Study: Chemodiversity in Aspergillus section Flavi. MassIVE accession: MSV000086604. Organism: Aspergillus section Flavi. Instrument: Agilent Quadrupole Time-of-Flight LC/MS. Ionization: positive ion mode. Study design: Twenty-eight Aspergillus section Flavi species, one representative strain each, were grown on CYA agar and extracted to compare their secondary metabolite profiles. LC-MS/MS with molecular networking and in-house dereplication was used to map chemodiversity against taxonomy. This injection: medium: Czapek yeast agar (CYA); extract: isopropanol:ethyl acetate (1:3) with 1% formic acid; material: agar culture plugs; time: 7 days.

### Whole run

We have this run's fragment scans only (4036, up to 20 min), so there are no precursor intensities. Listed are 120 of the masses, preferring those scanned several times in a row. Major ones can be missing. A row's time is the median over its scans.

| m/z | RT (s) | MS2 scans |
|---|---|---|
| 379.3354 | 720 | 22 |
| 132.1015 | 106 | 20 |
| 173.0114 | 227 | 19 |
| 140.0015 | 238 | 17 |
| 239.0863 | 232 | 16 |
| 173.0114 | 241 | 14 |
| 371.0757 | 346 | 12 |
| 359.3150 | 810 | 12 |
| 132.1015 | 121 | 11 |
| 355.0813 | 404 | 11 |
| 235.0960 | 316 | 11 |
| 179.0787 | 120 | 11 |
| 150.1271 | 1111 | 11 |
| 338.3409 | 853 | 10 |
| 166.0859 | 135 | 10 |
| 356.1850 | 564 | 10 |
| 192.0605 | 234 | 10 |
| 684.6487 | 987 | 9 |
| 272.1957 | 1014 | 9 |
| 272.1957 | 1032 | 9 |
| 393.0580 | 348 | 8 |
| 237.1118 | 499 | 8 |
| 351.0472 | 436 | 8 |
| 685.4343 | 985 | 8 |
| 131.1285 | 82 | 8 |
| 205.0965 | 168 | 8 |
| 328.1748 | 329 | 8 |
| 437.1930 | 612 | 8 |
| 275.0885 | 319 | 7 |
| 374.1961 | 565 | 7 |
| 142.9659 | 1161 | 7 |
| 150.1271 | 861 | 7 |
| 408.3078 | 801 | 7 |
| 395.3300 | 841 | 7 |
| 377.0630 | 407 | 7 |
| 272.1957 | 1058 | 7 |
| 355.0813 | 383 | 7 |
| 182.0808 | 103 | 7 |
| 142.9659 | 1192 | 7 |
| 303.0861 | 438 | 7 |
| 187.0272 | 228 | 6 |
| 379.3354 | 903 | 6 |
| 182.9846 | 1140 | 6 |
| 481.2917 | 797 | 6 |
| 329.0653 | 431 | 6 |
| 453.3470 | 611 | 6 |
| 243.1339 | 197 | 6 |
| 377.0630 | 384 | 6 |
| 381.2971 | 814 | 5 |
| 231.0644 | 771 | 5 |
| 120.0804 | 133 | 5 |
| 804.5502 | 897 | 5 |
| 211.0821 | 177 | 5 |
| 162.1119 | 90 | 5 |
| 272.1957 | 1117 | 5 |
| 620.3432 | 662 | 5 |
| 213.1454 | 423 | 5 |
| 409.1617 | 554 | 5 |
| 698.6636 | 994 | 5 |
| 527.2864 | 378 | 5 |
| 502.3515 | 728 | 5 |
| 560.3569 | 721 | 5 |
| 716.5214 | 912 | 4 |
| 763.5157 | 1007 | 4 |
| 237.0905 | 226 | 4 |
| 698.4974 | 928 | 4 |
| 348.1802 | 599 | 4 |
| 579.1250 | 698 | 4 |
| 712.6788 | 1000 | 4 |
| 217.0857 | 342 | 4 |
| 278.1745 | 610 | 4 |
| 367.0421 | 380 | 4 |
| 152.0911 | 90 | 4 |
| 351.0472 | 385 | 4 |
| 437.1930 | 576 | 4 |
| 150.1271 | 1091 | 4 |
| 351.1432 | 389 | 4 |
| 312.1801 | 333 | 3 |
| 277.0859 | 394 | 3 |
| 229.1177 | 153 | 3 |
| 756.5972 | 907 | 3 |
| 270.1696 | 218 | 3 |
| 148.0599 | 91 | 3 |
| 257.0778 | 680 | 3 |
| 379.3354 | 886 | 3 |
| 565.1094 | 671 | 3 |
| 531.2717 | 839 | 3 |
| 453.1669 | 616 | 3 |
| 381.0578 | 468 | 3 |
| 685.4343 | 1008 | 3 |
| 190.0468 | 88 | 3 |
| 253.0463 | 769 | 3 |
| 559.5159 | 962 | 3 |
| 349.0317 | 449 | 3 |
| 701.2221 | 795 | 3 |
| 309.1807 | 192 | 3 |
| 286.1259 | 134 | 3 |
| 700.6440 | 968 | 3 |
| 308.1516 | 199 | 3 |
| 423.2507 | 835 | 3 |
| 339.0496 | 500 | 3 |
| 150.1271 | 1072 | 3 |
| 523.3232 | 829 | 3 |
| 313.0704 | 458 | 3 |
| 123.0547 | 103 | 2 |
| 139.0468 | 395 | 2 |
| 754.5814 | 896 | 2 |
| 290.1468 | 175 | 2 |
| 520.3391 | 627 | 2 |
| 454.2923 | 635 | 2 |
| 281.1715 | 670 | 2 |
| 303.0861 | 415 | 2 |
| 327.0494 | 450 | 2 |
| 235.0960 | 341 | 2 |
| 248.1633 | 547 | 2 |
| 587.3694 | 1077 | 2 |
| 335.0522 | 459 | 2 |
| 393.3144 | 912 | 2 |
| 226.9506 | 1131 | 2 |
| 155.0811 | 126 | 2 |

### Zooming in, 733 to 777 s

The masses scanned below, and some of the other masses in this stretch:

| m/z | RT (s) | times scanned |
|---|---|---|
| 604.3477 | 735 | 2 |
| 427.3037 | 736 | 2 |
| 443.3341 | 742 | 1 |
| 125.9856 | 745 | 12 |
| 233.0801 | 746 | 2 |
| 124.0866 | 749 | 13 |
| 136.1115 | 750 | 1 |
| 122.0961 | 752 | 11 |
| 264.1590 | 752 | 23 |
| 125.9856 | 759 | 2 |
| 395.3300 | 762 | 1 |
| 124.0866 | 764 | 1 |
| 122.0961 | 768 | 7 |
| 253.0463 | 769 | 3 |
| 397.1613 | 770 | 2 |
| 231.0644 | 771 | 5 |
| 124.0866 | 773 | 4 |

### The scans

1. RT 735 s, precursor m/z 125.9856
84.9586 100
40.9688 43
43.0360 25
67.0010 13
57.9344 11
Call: Reads as inorganic or metal-containing ion. This scan alone may not settle the call. (p = 0.78)

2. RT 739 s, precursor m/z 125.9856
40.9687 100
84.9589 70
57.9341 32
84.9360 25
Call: Reads as inorganic or metal-containing ion. This scan alone may not settle the call. (p = 0.78)

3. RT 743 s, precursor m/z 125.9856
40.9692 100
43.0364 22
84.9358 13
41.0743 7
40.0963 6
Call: Reads as inorganic or metal-containing ion. This scan alone may not settle the call. (p = 0.78)

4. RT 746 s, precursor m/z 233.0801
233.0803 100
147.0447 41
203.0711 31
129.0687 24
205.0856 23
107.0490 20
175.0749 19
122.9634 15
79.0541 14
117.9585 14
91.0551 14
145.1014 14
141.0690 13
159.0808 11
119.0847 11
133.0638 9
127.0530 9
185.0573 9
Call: Ion formula C13H13O4+; adduct and structure open. (p = 0.97).
Fragment ions: 233.0803 = C13H13O4+ precursor; 205.0856 = C12H13O3+ loss of CO; 175.0749 = C11H11O2+ loss of C2H2O2; 159.0808 = C11H11O+ loss of C2H2O3; 147.0447 = C9H7O2+ loss of C4H6O2; 145.1014 = C11H13+ loss of C2O4; 141.0690 = C11H9+ loss of C2H4O4; 133.0638 = C9H9O+ loss of C4H4O3; 119.0847 = C9H11+ loss of C4H2O4; 107.0490 = C7H7O+ loss of C6H6O3; 79.0541 = C6H7+ loss of C7H6O4
Chance of each structure for C13H12O4 [M+H]+: 11% Salfredin B11, CC1(C)C=Cc2c(cc3c(c2O)C(=O)OC3)O1; 89% not listed

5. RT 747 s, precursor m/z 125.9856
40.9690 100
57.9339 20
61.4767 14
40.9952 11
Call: Reads as inorganic or metal-containing ion. This scan alone may not settle the call. (p = 0.78)

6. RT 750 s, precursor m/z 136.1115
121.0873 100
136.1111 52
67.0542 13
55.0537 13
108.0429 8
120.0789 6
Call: By mass alone: 67.0542 C5H7+, 55.0537 C4H7+. No formula scored well. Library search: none.

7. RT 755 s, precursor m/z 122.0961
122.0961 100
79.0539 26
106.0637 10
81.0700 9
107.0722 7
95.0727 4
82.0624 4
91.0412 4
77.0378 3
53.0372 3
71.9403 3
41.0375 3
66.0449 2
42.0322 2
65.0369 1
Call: Ion formula C8H12N+; adduct and structure open. (p = 0.98). Likely class: Pyridines and derivatives. This scan alone may not settle the call.
Fragment ions: 122.0961 = C8H12N+ precursor; 107.0722 = C7H9N+•; 81.0700 = C6H9+ loss of C2H3N; 79.0539 = C6H7+ loss of C2H5N; 77.0378 = C6H5+ loss of C2H7N

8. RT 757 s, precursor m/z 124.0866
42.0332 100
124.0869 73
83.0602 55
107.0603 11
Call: Ion formula C6H10N3+; adduct and structure open. (p = 1.00).
Fragment ions: 124.0869 = C6H10N3+ precursor; 107.0603 = C6H7N2+ loss of NH3; 83.0602 = C4H7N2+ loss of C2H3N; 42.0332 = C2H4N+ loss of C4H6N2

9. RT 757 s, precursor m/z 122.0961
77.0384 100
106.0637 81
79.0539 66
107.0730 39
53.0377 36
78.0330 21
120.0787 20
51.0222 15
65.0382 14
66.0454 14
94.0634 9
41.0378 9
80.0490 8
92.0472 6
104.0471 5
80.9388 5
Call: Likely formula C8H11N ([M+H]+, ion C8H12N+). (p = 1.00). Likely class: Pyridines and derivatives.
Fragment ions: 107.0730 = C7H9N+•; 80.0490 = C5H6N+ loss of C3H6; 79.0539 = C6H7+ loss of C2H5N; 78.0330 = C5H4N+ loss of C3H8; 77.0384 = C6H5+ loss of C2H7N; 65.0382 = C5H5+ loss of C3H7N; 53.0377 = C4H5+ loss of C4H7N; 51.0222 = C4H3+ loss of C4H9N; 41.0378 = C3H5+ loss of C5H7N
Chance of each structure for C8H11N [M+H]+: 28% 2,4,6-Trimethylpyridine, Cc1cc(C)nc(C)c1; 6% 2,3,6-trimethylpyridine, Cc1ccc(C)c(C)n1; 4% 2,3,5-Trimethylpyridine, Cc1cnc(C)c(C)c1; 62% not listed

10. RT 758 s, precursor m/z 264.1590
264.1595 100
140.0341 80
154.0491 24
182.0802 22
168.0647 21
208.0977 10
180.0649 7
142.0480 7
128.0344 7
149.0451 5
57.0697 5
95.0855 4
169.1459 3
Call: Likely formula C15H21NO3 ([M+H]+, ion C15H22NO3+). (p = 0.94).
Fragment ions: 264.1595 = C15H22NO3+ precursor; 182.0802 = C9H12NO3+ loss of C6H10; 180.0649 = C9H10NO3+ loss of C6H12; 168.0647 = C8H10NO3+ loss of C7H12; 154.0491 = C7H8NO3+ loss of C8H14; 140.0341 = C6H6NO3+ loss of C9H16; 128.0344 = C5H6NO3+ loss of C10H16; 95.0855 = C7H11+ loss of C8H11NO3; 57.0697 = C4H9+
Chance of each structure for C15H21NO3 [M+H]+: 38% Pyridoxatin, C=CC1CC(C)CC(C)C1c1c(O)ccn(O)c1=O; 11% CC1CCC2C(C1)c1c(ccn(O)c1=O)OC2(C)C; 7% C=C(C)C1CCC(C)CC1c1c(O)ccn(O)c1=O; 5% CC1CC(C)C2c3c(ccn(O)c3=O)OC(C)C2C1 (in silico); 39% not listed

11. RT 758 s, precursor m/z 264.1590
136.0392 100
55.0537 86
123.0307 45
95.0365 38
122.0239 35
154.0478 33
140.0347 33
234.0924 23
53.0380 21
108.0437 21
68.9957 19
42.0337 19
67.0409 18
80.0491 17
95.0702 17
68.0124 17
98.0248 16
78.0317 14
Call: Likely formula C15H21NO3 ([M+H]+, ion C15H22NO3+). (p = 0.91).
Fragment ions: 140.0347 = C6H6NO3+ loss of C9H16; 136.0392 = C7H6NO2+ loss of C8H16O; 123.0307 = C6H5NO2+•; 122.0239 = C6H4NO2+ loss of C9H18O; 108.0437 = C6H6NO+ loss of C9H16O2; 95.0365 = C5H5NO+•; 80.0491 = C5H6N+ loss of C10H16O3; 68.0124 = C3H2NO+ loss of C12H20O2; 55.0537 = C4H7+; 53.0380 = C4H5+; 42.0337 = C2H4N+
Chance of each structure for C15H21NO3 [M+H]+: 48% Pyridoxatin, C=CC1CC(C)CC(C)C1c1c(O)ccn(O)c1=O; 6% C=C(C)C1CCC(C)CC1c1c(O)ccn(O)c1=O; 6% CC1CCC2C(C1)c1c(ccn(O)c1=O)OC2(C)C; 40% not listed

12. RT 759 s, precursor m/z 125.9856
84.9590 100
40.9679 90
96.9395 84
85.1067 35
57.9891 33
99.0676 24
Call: Reads as inorganic or metal-containing ion. (p = 0.65)

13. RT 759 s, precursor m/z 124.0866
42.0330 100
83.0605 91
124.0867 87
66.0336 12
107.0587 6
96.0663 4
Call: Ion formula C6H10N3+; adduct and structure open. (p = 0.98).
Fragment ions: 124.0867 = C6H10N3+ precursor; 83.0605 = C4H7N2+ loss of C2H3N; 66.0336 = C4H4N+ loss of C2H6N2; 42.0330 = C2H4N+ loss of C4H6N2

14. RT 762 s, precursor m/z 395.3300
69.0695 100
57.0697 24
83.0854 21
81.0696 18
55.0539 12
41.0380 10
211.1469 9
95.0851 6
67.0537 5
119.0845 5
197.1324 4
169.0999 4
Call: Likely formula C28H42O ([M+H]+, ion C28H43O+). (p = 0.80).
Fragment ions: 211.1469 = C16H19+ loss of C12H24O; 197.1324 = C15H17+ loss of C13H26O; 119.0845 = C9H11+; 95.0851 = C7H11+; 83.0854 = C6H11+; 81.0696 = C6H9+; 69.0695 = C5H9+; 67.0537 = C5H7+; 57.0697 = C4H9+; 55.0539 = C4H7+; 41.0380 = C3H5+

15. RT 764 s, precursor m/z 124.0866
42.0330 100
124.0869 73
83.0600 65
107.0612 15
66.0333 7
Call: Ion formula C6H10N3+; adduct and structure open. (p = 1.00).
Fragment ions: 124.0869 = C6H10N3+ precursor; 107.0612 = C6H7N2+ loss of NH3; 83.0600 = C4H7N2+ loss of C2H3N; 66.0333 = C4H4N+ loss of C2H6N2; 42.0330 = C2H4N+ loss of C4H6N2

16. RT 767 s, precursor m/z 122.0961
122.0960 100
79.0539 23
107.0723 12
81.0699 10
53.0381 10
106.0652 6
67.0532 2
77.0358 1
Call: Ion formula C8H12N+; adduct and structure open. (p = 1.00). Likely class: Pyridines and derivatives.
Fragment ions: 122.0960 = C8H12N+ precursor; 107.0723 = C7H9N+•; 106.0652 = C7H8N+ loss of CH4; 81.0699 = C6H9+ loss of C2H3N; 79.0539 = C6H7+ loss of C2H5N; 67.0532 = C5H7+ loss of C3H5N; 53.0381 = C4H5+ loss of C4H7N

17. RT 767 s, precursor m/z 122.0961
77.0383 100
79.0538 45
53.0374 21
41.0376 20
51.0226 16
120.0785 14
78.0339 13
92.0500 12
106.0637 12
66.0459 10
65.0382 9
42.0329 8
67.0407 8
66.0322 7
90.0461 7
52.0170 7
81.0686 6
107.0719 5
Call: Likely formula C8H11N ([M+H]+, ion C8H12N+). (p = 0.98). Likely class: Pyridines and derivatives.
Fragment ions: 92.0500 = C6H6N+ loss of C2H6; 79.0538 = C6H7+ loss of C2H5N; 78.0339 = C5H4N+ loss of C3H8; 77.0383 = C6H5+ loss of C2H7N; 65.0382 = C5H5+ loss of C3H7N; 51.0226 = C4H3+ loss of C4H9N; 42.0329 = C2H4N+ loss of C6H8; 41.0376 = C3H5+ loss of C5H7N
Chance of each structure for C8H11N [M+H]+: 28% 2,4,6-Trimethylpyridine, Cc1cc(C)nc(C)c1; 6% 2,3,6-trimethylpyridine, Cc1ccc(C)c(C)n1; 4% 2,3,5-Trimethylpyridine, Cc1cnc(C)c(C)c1; 62% not listed

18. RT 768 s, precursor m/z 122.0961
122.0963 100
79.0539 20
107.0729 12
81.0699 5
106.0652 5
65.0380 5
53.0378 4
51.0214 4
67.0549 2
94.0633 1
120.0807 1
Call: Likely formula C8H11N ([M+H]+, ion C8H12N+). (p = 0.96). Likely class: Pyridines and derivatives.
Fragment ions: 122.0963 = C8H12N+ precursor; 107.0729 = C7H9N+•; 106.0652 = C7H8N+ loss of CH4; 81.0699 = C6H9+ loss of C2H3N; 79.0539 = C6H7+ loss of C2H5N; 67.0549 = C5H7+ loss of C3H5N; 65.0380 = C5H5+ loss of C3H7N; 53.0378 = C4H5+ loss of C4H7N
Chance of each structure for C8H11N [M+H]+: 48% 2,4,6-Trimethylpyridine, Cc1cc(C)nc(C)c1; 6% 2,3,6-trimethylpyridine, Cc1ccc(C)c(C)n1; 46% not listed

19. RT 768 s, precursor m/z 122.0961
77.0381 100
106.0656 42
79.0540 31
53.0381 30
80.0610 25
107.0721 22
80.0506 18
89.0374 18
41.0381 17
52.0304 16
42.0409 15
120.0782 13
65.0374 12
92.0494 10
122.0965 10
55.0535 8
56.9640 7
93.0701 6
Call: Likely formula C8H11N ([M+H]+, ion C8H12N+). (p = 0.96). Likely class: Pyridines and derivatives.
Fragment ions: 122.0965 = C8H12N+ precursor; 107.0721 = C7H9N+•; 106.0656 = C7H8N+ loss of CH4; 93.0701 = C7H9+ loss of CH3N; 92.0494 = C6H6N+ loss of C2H6; 79.0540 = C6H7+ loss of C2H5N; 77.0381 = C6H5+ loss of C2H7N; 55.0535 = C4H7+ loss of C4H5N; 53.0381 = C4H5+ loss of C4H7N; 41.0381 = C3H5+ loss of C5H7N
Chance of each structure for C8H11N [M+H]+: 28% 2,4,6-Trimethylpyridine, Cc1cc(C)nc(C)c1; 6% 2,3,6-trimethylpyridine, Cc1ccc(C)c(C)n1; 4% 2,3,5-Trimethylpyridine, Cc1cnc(C)c(C)c1; 62% not listed

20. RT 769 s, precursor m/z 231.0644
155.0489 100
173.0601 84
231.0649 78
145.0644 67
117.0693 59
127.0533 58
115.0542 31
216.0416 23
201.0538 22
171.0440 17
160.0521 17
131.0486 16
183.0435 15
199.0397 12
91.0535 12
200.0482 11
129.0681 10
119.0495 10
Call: Likely formula C13H10O4 ([M+H]+, ion C13H11O4+). (p = 0.84).
Fragment ions: 231.0649 = C13H11O4+ precursor; 216.0416 = C12H8O4+•; 201.0538 = C12H9O3+ loss of CH2O; 199.0397 = C12H7O3+ loss of CH4O; 183.0435 = C12H7O2+ loss of CH4O2; 173.0601 = C11H9O2+ loss of C2H2O2; 171.0440 = C11H7O2+ loss of C2H4O2; 160.0521 = C10H8O2+•; 155.0489 = C11H7O+ loss of C2H4O3; 145.0644 = C10H9O+ loss of C3H2O3; 131.0486 = C9H7O+ loss of C4H4O3; 127.0533 = C10H7+ loss of C3H4O4; 119.0495 = C8H7O+ loss of C5H4O3; 117.0693 = C9H9+ loss of C4H2O4; 115.0542 = C9H7+ loss of C4H4O4; 91.0535 = C7H7+ loss of C6H4O4

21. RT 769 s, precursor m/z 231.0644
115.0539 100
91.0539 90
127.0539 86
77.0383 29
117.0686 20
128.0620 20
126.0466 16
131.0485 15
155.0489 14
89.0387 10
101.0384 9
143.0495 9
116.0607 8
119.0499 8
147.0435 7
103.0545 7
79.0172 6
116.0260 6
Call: Likely formula C13H10O4 ([M+H]+, ion C13H11O4+). (p = 0.94).
Fragment ions: 155.0489 = C11H7O+ loss of C2H4O3; 147.0435 = C9H7O2+ loss of C4H4O2; 143.0495 = C10H7O+ loss of C3H4O3; 131.0485 = C9H7O+ loss of C4H4O3; 128.0620 = C10H8+•; 127.0539 = C10H7+ loss of C3H4O4; 126.0466 = C10H6+•; 119.0499 = C8H7O+ loss of C5H4O3; 115.0539 = C9H7+ loss of C4H4O4; 103.0545 = C8H7+ loss of C5H4O4; 101.0384 = C8H5+ loss of C5H6O4; 91.0539 = C7H7+ loss of C6H4O4; 89.0387 = C7H5+ loss of C6H6O4; 79.0172 = C5H3O+ loss of C8H8O3; 77.0383 = C6H5+ loss of C7H6O4

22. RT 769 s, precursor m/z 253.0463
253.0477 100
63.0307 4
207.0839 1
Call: Comes out with scan 20, and together they fit one molecule, C13H10O4, as [M+H]+ there and [M+Na]+ here. So this ion is probably C13H10NaO4+.

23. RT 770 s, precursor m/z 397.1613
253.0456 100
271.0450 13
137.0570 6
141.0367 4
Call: Likely formula C21H26O6 ([M+Na]+, ion C21H26NaO6+). (p = 0.70).
Fragment ions: 253.0456 = C13H10NaO4+ loss of C8H16O2; 137.0570 = C6H10NaO2+

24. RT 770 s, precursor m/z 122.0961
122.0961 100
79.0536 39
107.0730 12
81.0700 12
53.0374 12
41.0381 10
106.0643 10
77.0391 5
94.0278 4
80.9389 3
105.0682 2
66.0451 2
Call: Ion formula C8H12N+; adduct and structure open. (p = 1.00). Likely class: Pyridines and derivatives.
Fragment ions: 122.0961 = C8H12N+ precursor; 107.0730 = C7H9N+•; 106.0643 = C7H8N+ loss of CH4; 81.0700 = C6H9+ loss of C2H3N; 79.0536 = C6H7+ loss of C2H5N; 77.0391 = C6H5+ loss of C2H7N; 41.0381 = C3H5+ loss of C5H7N

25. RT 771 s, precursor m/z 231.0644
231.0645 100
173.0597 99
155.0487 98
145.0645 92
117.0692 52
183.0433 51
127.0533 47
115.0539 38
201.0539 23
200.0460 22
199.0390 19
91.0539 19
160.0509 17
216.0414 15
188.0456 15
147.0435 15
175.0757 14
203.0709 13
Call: Likely formula C13H10O4 ([M+H]+, ion C13H11O4+). (p = 0.84).
Fragment ions: 231.0645 = C13H11O4+ precursor; 216.0414 = C12H8O4+•; 203.0709 = C12H11O3+ loss of CO; 201.0539 = C12H9O3+ loss of CH2O; 200.0460 = C12H8O3+•; 199.0390 = C12H7O3+ loss of CH4O; 188.0456 = C11H8O3+•; 183.0433 = C12H7O2+ loss of CH4O2; 175.0757 = C11H11O2+ loss of C2O2; 173.0597 = C11H9O2+ loss of C2H2O2; 160.0509 = C10H8O2+•; 155.0487 = C11H7O+ loss of C2H4O3; 147.0435 = C9H7O2+ loss of C4H4O2; 145.0645 = C10H9O+ loss of C3H2O3; 127.0533 = C10H7+ loss of C3H4O4; 117.0692 = C9H9+ loss of C4H2O4; 115.0539 = C9H7+ loss of C4H4O4; 91.0539 = C7H7+ loss of C6H4O4

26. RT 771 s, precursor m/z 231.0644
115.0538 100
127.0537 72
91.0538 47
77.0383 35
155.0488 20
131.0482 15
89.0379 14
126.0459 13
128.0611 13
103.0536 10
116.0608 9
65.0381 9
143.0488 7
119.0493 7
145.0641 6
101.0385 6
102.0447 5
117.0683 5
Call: Likely formula C13H10O4 ([M+H]+, ion C13H11O4+). (p = 0.94).
Fragment ions: 155.0488 = C11H7O+ loss of C2H4O3; 145.0641 = C10H9O+ loss of C3H2O3; 143.0488 = C10H7O+ loss of C3H4O3; 131.0482 = C9H7O+ loss of C4H4O3; 128.0611 = C10H8+•; 127.0537 = C10H7+ loss of C3H4O4; 126.0459 = C10H6+•; 119.0493 = C8H7O+ loss of C5H4O3; 115.0538 = C9H7+ loss of C4H4O4; 103.0536 = C8H7+ loss of C5H4O4; 101.0385 = C8H5+ loss of C5H6O4; 91.0538 = C7H7+ loss of C6H4O4; 89.0379 = C7H5+ loss of C6H6O4; 77.0383 = C6H5+ loss of C7H6O4; 65.0381 = C5H5+ loss of C8H6O4

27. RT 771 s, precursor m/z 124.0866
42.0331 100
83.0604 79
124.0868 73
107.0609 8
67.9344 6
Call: Ion formula C6H10N3+; adduct and structure open. (p = 1.00).
Fragment ions: 124.0868 = C6H10N3+ precursor; 107.0609 = C6H7N2+ loss of NH3; 83.0604 = C4H7N2+ loss of C2H3N; 42.0331 = C2H4N+ loss of C4H6N2

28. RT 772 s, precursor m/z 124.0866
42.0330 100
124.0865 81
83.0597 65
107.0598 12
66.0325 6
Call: Ion formula C6H10N3+; adduct and structure open. (p = 1.00).
Fragment ions: 124.0865 = C6H10N3+ precursor; 107.0598 = C6H7N2+ loss of NH3; 83.0597 = C4H7N2+ loss of C2H3N; 42.0330 = C2H4N+ loss of C4H6N2

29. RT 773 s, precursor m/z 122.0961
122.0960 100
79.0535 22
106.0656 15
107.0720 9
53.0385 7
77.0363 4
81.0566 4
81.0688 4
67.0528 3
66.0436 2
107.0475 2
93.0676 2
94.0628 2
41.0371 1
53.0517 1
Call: Likely formula C8H11N ([M+H]+, ion C8H12N+). (p = 0.96). Likely class: Pyridines and derivatives.
Fragment ions: 122.0960 = C8H12N+ precursor; 107.0720 = C7H9N+•; 106.0656 = C7H8N+ loss of CH4; 81.0688 = C6H9+ loss of C2H3N; 79.0535 = C6H7+ loss of C2H5N; 53.0385 = C4H5+ loss of C4H7N
Chance of each structure for C8H11N [M+H]+: 48% 2,4,6-Trimethylpyridine, Cc1cc(C)nc(C)c1; 6% 2,3,6-trimethylpyridine, Cc1ccc(C)c(C)n1; 46% not listed

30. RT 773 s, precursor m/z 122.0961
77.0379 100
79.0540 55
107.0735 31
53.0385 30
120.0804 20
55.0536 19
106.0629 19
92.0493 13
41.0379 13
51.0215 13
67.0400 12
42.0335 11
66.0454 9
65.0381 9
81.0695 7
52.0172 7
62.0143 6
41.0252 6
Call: Likely formula C8H11N ([M+H]+, ion C8H12N+). (p = 0.98).
Fragment ions: 107.0735 = C7H9N+•; 92.0493 = C6H6N+ loss of C2H6; 81.0695 = C6H9+ loss of C2H3N; 79.0540 = C6H7+ loss of C2H5N; 77.0379 = C6H5+ loss of C2H7N; 65.0381 = C5H5+ loss of C3H7N; 55.0536 = C4H7+ loss of C4H5N; 53.0385 = C4H5+ loss of C4H7N; 52.0172 = C3H2N+ loss of C5H10; 42.0335 = C2H4N+ loss of C6H8; 41.0379 = C3H5+ loss of C5H7N
Chance of each structure for C8H11N [M+H]+: 28% 2,4,6-Trimethylpyridine, Cc1cc(C)nc(C)c1; 6% 2,3,6-trimethylpyridine, Cc1ccc(C)c(C)n1; 4% 2,3,5-Trimethylpyridine, Cc1cnc(C)c(C)c1; 62% not listed

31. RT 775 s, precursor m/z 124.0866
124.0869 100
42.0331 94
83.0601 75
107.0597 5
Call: Ion formula C6H10N3+; adduct and structure open. (p = 1.00).
Fragment ions: 124.0869 = C6H10N3+ precursor; 107.0597 = C6H7N2+ loss of NH3; 83.0601 = C4H7N2+ loss of C2H3N; 42.0331 = C2H4N+ loss of C4H6N2

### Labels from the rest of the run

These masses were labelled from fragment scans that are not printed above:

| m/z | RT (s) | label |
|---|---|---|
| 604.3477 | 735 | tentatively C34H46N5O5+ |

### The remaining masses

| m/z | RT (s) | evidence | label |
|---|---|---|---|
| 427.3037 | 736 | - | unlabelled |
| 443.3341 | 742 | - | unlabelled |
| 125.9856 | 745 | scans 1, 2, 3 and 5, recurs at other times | probably an inorganic or metal-containing ion (perhaps background, or a peak's tail) |
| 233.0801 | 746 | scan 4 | C13H13O4+ |
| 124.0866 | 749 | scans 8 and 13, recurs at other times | C6H10N3+ (perhaps background, or a peak's tail) |
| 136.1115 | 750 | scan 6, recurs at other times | unlabelled (perhaps background, or a peak's tail) |
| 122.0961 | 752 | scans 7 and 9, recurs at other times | probably C8H11N [M+H]+ (perhaps background, or a peak's tail) |
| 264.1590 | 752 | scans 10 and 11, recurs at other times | probably C15H21NO3 [M+H]+ (perhaps background, or a peak's tail) |
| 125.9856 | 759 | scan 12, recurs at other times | probably an inorganic or metal-containing ion (perhaps background, or a peak's tail) |
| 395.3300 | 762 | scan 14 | probably C28H42O [M+H]+ |
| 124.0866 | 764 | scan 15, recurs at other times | C6H10N3+ (perhaps background, or a peak's tail) |
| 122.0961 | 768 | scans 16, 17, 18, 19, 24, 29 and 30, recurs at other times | probably C8H11N [M+H]+ (perhaps background, or a peak's tail) |
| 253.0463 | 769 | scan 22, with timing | probably [M+Na]+ of the molecule that gives 231.0644 (C13H10O4) |
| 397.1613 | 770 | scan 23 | probably C21H26O6 [M+Na]+ |
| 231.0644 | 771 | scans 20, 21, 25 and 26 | probably C13H10O4 [M+H]+ |
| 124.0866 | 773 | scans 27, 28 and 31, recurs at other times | C6H10N3+ (perhaps background, or a peak's tail) |

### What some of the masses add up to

- At 771 s, 2 masses probably come from one molecule, C13H10O4: 231.0644 [M+H]+ and 253.0463 [M+Na]+.